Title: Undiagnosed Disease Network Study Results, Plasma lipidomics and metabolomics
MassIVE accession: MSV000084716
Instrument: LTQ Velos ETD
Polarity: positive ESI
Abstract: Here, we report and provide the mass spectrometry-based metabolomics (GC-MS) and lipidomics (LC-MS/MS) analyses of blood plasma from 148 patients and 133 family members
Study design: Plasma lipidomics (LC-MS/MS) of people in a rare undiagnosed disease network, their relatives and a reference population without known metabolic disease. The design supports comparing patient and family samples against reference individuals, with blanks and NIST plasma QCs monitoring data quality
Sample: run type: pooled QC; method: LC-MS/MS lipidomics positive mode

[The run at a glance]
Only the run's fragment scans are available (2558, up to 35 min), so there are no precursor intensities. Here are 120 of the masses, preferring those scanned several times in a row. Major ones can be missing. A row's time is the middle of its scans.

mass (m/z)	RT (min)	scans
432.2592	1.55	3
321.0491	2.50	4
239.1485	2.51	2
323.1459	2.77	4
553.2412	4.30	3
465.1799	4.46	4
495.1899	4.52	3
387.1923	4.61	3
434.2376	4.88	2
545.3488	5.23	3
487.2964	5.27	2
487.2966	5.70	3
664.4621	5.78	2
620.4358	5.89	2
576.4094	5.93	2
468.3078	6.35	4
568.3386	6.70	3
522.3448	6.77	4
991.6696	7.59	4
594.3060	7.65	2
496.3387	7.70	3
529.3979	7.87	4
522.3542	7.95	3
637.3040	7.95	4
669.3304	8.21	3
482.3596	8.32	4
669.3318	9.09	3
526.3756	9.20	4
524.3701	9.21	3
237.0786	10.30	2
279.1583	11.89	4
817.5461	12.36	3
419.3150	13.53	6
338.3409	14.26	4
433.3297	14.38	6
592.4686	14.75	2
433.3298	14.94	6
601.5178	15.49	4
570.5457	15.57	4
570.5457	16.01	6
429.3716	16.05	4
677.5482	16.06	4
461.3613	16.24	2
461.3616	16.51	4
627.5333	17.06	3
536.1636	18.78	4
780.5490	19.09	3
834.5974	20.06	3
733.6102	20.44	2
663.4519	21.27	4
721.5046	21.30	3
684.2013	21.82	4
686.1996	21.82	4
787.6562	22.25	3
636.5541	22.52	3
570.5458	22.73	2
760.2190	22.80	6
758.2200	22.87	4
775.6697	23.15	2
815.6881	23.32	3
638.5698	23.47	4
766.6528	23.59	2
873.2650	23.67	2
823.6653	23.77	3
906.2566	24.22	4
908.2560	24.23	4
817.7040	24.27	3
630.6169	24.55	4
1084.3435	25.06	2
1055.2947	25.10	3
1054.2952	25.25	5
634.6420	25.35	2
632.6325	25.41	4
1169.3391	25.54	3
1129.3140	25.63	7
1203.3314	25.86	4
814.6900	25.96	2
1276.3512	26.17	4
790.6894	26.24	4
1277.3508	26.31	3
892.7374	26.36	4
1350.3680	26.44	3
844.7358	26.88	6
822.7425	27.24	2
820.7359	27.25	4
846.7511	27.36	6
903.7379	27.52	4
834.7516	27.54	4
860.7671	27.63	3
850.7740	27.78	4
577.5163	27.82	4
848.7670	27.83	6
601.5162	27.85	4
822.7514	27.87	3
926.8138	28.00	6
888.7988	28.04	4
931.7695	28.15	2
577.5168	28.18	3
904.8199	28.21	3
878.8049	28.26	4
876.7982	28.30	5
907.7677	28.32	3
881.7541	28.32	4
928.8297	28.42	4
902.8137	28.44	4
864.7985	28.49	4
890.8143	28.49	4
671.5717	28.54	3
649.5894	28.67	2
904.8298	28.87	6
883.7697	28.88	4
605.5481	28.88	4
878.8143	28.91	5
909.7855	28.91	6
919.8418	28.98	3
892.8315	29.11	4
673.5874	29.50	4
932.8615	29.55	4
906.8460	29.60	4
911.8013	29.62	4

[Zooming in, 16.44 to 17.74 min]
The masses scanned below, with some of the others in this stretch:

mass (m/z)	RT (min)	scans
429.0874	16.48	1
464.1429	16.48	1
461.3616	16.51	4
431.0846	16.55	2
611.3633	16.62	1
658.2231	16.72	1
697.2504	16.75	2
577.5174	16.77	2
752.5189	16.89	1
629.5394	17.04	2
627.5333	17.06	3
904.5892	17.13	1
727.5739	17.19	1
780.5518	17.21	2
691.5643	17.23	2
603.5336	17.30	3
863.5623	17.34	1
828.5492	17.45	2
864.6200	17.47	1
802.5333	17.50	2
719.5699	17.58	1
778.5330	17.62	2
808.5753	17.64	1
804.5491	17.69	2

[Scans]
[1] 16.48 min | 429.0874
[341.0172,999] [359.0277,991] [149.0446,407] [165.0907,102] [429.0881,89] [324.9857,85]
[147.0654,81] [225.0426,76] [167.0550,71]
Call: Reads as siloxane background ion.

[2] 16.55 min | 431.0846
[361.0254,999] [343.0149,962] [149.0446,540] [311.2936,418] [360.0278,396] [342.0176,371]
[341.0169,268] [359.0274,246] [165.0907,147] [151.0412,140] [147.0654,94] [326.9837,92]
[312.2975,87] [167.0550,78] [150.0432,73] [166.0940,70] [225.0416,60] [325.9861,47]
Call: Reads as metal adduct ion.

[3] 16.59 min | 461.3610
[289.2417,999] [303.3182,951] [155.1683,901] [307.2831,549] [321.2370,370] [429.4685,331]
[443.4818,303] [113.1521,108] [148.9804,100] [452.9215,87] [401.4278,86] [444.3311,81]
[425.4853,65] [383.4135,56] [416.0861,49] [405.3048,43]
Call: The ion is C29H49O4+. This scan alone may not settle the call. Some main peaks are unassigned, so the spectrum may be mixed.

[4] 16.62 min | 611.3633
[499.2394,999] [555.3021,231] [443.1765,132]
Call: Best ion formula, uncertain: C40H52O3P+. Class: Benzene and substituted derivatives.
Peaks:
  555.3021 C36H44O3P+ (C4H8 lost)
  499.2394 C32H36O3P+
  443.1765 C28H28O3P+
Structure candidates for C40H51O3P [M+H]+, most likely first:
  CC(C)(C)c1ccc(OP(Oc2ccc(-c3ccccc3)cc2)Oc2ccc(C(C)(C)C)cc2C(C)(C)C)c(C(C)(C)C)c1 (in silico) 0.10
  none of these 0.90

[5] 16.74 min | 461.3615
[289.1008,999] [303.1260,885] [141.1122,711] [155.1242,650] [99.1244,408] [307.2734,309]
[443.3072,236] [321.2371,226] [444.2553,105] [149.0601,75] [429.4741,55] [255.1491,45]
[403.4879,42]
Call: Best ion formula, uncertain: C29H49O4+. This scan alone may not settle the call. Some main peaks are unassigned, so the spectrum may be mixed.

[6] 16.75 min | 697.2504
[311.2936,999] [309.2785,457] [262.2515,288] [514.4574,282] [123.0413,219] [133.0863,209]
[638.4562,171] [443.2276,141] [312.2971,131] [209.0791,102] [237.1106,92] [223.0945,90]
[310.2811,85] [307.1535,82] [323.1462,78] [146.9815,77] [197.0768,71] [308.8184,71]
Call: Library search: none. Formula: undetermined. By mass alone: 133.0863 C6H13O3+. Possible markers: 133.0863 (polyethylene glycol unit).

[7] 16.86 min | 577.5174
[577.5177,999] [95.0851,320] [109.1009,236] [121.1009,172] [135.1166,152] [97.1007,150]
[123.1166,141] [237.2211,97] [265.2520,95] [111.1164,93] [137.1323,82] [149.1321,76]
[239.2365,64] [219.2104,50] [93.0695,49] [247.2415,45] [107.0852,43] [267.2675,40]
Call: The ion is C37H69O4+. Class: Glycerolipids.
Peaks:
  577.5177 C37H69O4+ (precursor)
  267.2675 C18H35O+
  265.2520 C18H33O+
  247.2415 C18H31+
  239.2365 C16H31O+
  237.2211 C16H29O+
  219.2104 C16H27+
  149.1321 C11H17+
  137.1323 C10H17+
  135.1166 C10H15+
  123.1166 C9H15+
  121.1009 C9H13+
  111.1164 C8H15+
  109.1009 C8H13+
  107.0852 C8H11+
  97.1007 C7H13+
  95.0851 C7H11+
  93.0695 C7H9+

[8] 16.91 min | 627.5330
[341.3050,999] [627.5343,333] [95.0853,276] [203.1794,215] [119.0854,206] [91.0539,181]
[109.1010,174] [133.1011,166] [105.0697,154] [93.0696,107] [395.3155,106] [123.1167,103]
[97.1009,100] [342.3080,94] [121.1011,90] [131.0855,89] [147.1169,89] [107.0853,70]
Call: Best ion formula, uncertain: C41H71O4+.
Peaks:
  627.5343 C41H71O4+ (precursor)
  395.3155 C24H43O4+
  341.3050 C21H41O3+
  203.1794 C15H23+
  147.1169 C11H15+
  133.1011 C10H13+
  131.0855 C10H11+
  123.1167 C9H15+
  121.1011 C9H13+
  119.0854 C9H11+
  109.1010 C8H13+
  107.0853 C8H11+
  105.0697 C8H9+
  97.1009 C7H13+
  95.0853 C7H11+
  93.0696 C7H9+
  91.0539 C7H7+

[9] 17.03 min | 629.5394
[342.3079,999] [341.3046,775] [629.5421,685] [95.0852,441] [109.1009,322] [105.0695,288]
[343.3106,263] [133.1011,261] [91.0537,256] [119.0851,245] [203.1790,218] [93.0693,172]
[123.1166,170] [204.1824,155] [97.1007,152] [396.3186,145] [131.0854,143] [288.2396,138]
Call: Best ion formula, uncertain: C41H71O4+. Class: Glycerolipids. The selected precursor is its M+2 isotope peak.

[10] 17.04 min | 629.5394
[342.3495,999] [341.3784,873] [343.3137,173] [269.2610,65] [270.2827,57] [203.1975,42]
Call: Best ion formula, uncertain: C41H71O4+.

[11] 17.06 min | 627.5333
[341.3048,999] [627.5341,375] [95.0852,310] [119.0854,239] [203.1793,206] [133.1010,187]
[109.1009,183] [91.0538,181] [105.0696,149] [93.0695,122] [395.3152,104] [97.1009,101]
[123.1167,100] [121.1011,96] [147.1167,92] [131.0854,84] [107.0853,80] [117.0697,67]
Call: The ion is C41H71O4+. Class: Glycerolipids.
Peaks:
  627.5341 C41H71O4+ (precursor)
  395.3152 C24H43O4+
  341.3048 C21H41O3+
  203.1793 C15H23+
  147.1167 C11H15+
  133.1010 C10H13+
  131.0854 C10H11+
  123.1167 C9H15+
  121.1011 C9H13+
  119.0854 C9H11+
  117.0697 C9H9+
  109.1009 C8H13+
  107.0853 C8H11+
  105.0696 C8H9+
  97.1009 C7H13+
  95.0852 C7H11+
  93.0695 C7H9+
  91.0538 C7H7+

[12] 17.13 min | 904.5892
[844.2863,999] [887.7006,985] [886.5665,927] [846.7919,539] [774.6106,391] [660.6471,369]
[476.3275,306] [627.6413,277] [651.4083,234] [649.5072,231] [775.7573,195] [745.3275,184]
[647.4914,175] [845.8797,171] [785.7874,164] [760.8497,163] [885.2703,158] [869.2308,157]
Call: Best ion formula, uncertain: C47H87NO13P+.

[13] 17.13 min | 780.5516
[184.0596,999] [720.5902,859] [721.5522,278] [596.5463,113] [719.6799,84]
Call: Ion C44H79NO8P+, likely [M+H]+ of C44H78NO8P; structure open. Class: Glycerophospholipids.
Peaks:
  721.5522 C43H78O6P+ (CHNO2 lost)
  184.0596 C8H10NO4+

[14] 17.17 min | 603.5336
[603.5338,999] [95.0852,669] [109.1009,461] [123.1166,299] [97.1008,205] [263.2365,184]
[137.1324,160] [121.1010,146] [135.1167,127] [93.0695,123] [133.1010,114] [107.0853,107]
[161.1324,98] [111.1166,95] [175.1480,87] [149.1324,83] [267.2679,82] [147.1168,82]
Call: Ion C39H71O4+, likely [M+H-H2O]+ of C39H72O5; structure open. Class: Glycerolipids.
Peaks:
  603.5338 C39H71O4+ (precursor)
  267.2679 C18H35O+
  263.2365 C18H31O+
  175.1480 C13H19+
  161.1324 C12H17+
  149.1324 C11H17+
  147.1168 C11H15+
  137.1324 C10H17+
  135.1167 C10H15+
  133.1010 C10H13+
  123.1166 C9H15+
  121.1010 C9H13+
  111.1166 C8H15+
  109.1009 C8H13+
  107.0853 C8H11+
  97.1008 C7H13+
  95.0852 C7H11+
  93.0695 C7H9+

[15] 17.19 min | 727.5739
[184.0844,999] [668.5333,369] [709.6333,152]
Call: Probably SM 36:3;O2, C41H79N2O6P, as [M+H]+. This scan alone may not settle the call.
Peaks:
  184.0844 C8H12N2O3+•

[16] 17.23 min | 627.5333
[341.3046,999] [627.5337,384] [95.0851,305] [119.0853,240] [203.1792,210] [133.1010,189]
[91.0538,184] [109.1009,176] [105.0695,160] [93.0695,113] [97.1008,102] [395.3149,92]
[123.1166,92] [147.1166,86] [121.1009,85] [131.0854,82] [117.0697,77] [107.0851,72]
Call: The ion is C41H71O4+. Class: Glycerolipids.
Peaks:
  627.5337 C41H71O4+ (precursor)
  395.3149 C24H43O4+
  341.3046 C21H41O3+
  203.1792 C15H23+
  147.1166 C11H15+
  133.1010 C10H13+
  131.0854 C10H11+
  123.1166 C9H15+
  121.1009 C9H13+
  119.0853 C9H11+
  117.0697 C9H9+
  109.1009 C8H13+
  107.0851 C8H11+
  105.0695 C8H9+
  97.1008 C7H13+
  95.0851 C7H11+
  93.0695 C7H9+
  91.0538 C7H7+

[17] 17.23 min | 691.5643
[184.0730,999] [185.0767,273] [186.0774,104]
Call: Reads as inorganic or metal-containing ion. This scan alone may not settle the call.

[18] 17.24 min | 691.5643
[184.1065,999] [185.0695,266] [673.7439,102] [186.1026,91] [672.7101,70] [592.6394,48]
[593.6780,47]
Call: Reads as inorganic or metal-containing ion. This scan alone may not settle the call.

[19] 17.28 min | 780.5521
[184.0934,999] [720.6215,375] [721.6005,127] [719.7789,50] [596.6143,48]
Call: Best ion formula, uncertain: C44H79NO8P+. This scan alone may not settle the call.

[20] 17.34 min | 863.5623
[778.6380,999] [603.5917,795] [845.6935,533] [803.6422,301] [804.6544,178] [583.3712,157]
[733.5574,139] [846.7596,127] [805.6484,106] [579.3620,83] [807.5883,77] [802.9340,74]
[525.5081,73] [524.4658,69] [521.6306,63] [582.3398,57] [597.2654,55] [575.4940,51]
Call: Best ion formula, uncertain: C45H84O13P+. This scan alone may not settle the call. Some main peaks are unassigned, so the spectrum may be mixed.

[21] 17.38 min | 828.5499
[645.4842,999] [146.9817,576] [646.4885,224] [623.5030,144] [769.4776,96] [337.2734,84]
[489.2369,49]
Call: Ion C46H80NNaO8P+, likely [M+Na]+ of C46H80NO8P; structure open. Class: Glycerophospholipids.
Peaks:
  769.4776 C43H71NaO8P+ (C3H9N lost)
  623.5030 C41H67O4+
  489.2369 C25H39NaO6P+
  337.2734 C21H37O3+
  146.9817 C2H5NaO4P+

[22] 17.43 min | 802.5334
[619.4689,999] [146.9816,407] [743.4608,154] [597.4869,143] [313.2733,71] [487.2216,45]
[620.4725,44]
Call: Ion C44H78NNaO8P+, likely [M+Na]+ of C44H78NO8P; structure open. Class: Glycerophospholipids.
Peaks:
  743.4608 C41H69NaO8P+ (C3H9N lost)
  597.4869 C39H65O4+
  487.2216 C25H37NaO6P+
  313.2733 C19H37O3+
  146.9816 C2H5NaO4P+

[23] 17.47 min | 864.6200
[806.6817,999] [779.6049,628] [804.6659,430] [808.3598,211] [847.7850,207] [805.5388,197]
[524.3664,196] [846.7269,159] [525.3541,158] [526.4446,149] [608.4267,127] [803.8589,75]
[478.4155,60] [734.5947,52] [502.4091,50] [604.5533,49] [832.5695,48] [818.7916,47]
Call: Best ion formula, uncertain: C46H90NO11S+. This scan alone may not settle the call.

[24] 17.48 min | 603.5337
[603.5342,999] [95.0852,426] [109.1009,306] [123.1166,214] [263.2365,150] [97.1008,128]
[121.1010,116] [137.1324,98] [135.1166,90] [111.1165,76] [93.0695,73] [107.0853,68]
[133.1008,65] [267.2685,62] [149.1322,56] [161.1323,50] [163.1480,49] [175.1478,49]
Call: Ion C39H71O4+, likely [M+H-H2O]+ of C39H72O5; structure open. Class: Glycerolipids.
Peaks:
  603.5342 C39H71O4+ (precursor)
  267.2685 C18H35O+
  263.2365 C18H31O+
  175.1478 C13H19+
  163.1480 C12H19+
  161.1323 C12H17+
  149.1322 C11H17+
  137.1324 C10H17+
  135.1166 C10H15+
  133.1008 C10H13+
  123.1166 C9H15+
  121.1010 C9H13+
  111.1165 C8H15+
  109.1009 C8H13+
  107.0853 C8H11+
  97.1008 C7H13+
  95.0852 C7H11+
  93.0695 C7H9+

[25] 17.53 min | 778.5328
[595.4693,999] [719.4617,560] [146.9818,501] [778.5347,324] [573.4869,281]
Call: Best ion formula, uncertain: C42H78NNaO8P+. Class: Glycerophospholipids.
Peaks:
  778.5347 C42H78NNaO8P+ (precursor)
  719.4617 C39H69NaO8P+ (C3H9N lost)
  573.4869 C37H65O4+
  146.9818 C2H5NaO4P+

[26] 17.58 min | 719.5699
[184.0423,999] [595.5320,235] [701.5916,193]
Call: Ion C39H80N2O7P+, likely [M+H]+ of C39H79N2O7P; structure open. This scan alone may not settle the call.

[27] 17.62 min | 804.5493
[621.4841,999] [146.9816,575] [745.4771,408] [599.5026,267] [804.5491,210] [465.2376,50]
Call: Ion C44H80NNaO8P+, likely [M+Na]+ of C44H80NO8P; structure open. Class: Glycerophospholipids.
Peaks:
  804.5491 C44H80NNaO8P+ (precursor)
  745.4771 C41H71NaO8P+ (C3H9N lost)
  599.5026 C39H67O4+
  146.9816 C2H5NaO4P+

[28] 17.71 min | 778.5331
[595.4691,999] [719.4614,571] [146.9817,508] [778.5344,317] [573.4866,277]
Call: Best ion formula, uncertain: C42H78NNaO8P+. Class: Glycerophospholipids.
Peaks:
  778.5344 C42H78NNaO8P+ (precursor)
  719.4614 C39H69NaO8P+ (C3H9N lost)
  146.9817 C2H5NaO4P+

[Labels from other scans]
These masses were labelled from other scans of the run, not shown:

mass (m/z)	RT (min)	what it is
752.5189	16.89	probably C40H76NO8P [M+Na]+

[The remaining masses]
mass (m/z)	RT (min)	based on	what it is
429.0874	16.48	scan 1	probably a siloxane background ion
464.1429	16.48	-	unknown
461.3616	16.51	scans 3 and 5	probably C29H49O4+ (the spectrum may be mixed)
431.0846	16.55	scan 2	probably a metal adduct ion
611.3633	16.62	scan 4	tentatively C40H52O3P+
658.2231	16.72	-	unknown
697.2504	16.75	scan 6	unknown
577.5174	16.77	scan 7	C37H69O4+
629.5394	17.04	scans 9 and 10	perhaps an isotope peak of C41H71O4+
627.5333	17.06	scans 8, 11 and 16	tentatively C41H71O4+
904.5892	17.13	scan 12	tentatively C47H87NO13P+
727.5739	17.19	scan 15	likely SM 36:3;O2, C41H79N2O6P [M+H]+
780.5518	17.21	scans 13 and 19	probably C44H78NO8P [M+H]+
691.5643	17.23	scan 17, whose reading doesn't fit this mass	unknown
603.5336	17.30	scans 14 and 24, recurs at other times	probably C39H72O5 [M+H-H2O]+ (perhaps background, or a peak's tail)
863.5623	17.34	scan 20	tentatively C45H84O13P+ (the spectrum may be mixed)
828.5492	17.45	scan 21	probably C46H80NO8P [M+Na]+
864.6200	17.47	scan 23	tentatively C46H90NO11S+
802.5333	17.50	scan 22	probably C44H78NO8P [M+Na]+
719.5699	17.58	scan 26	probably C39H79N2O7P [M+H]+
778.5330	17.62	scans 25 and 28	tentatively C42H78NNaO8P+
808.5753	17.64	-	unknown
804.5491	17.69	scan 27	probably C44H80NO8P [M+Na]+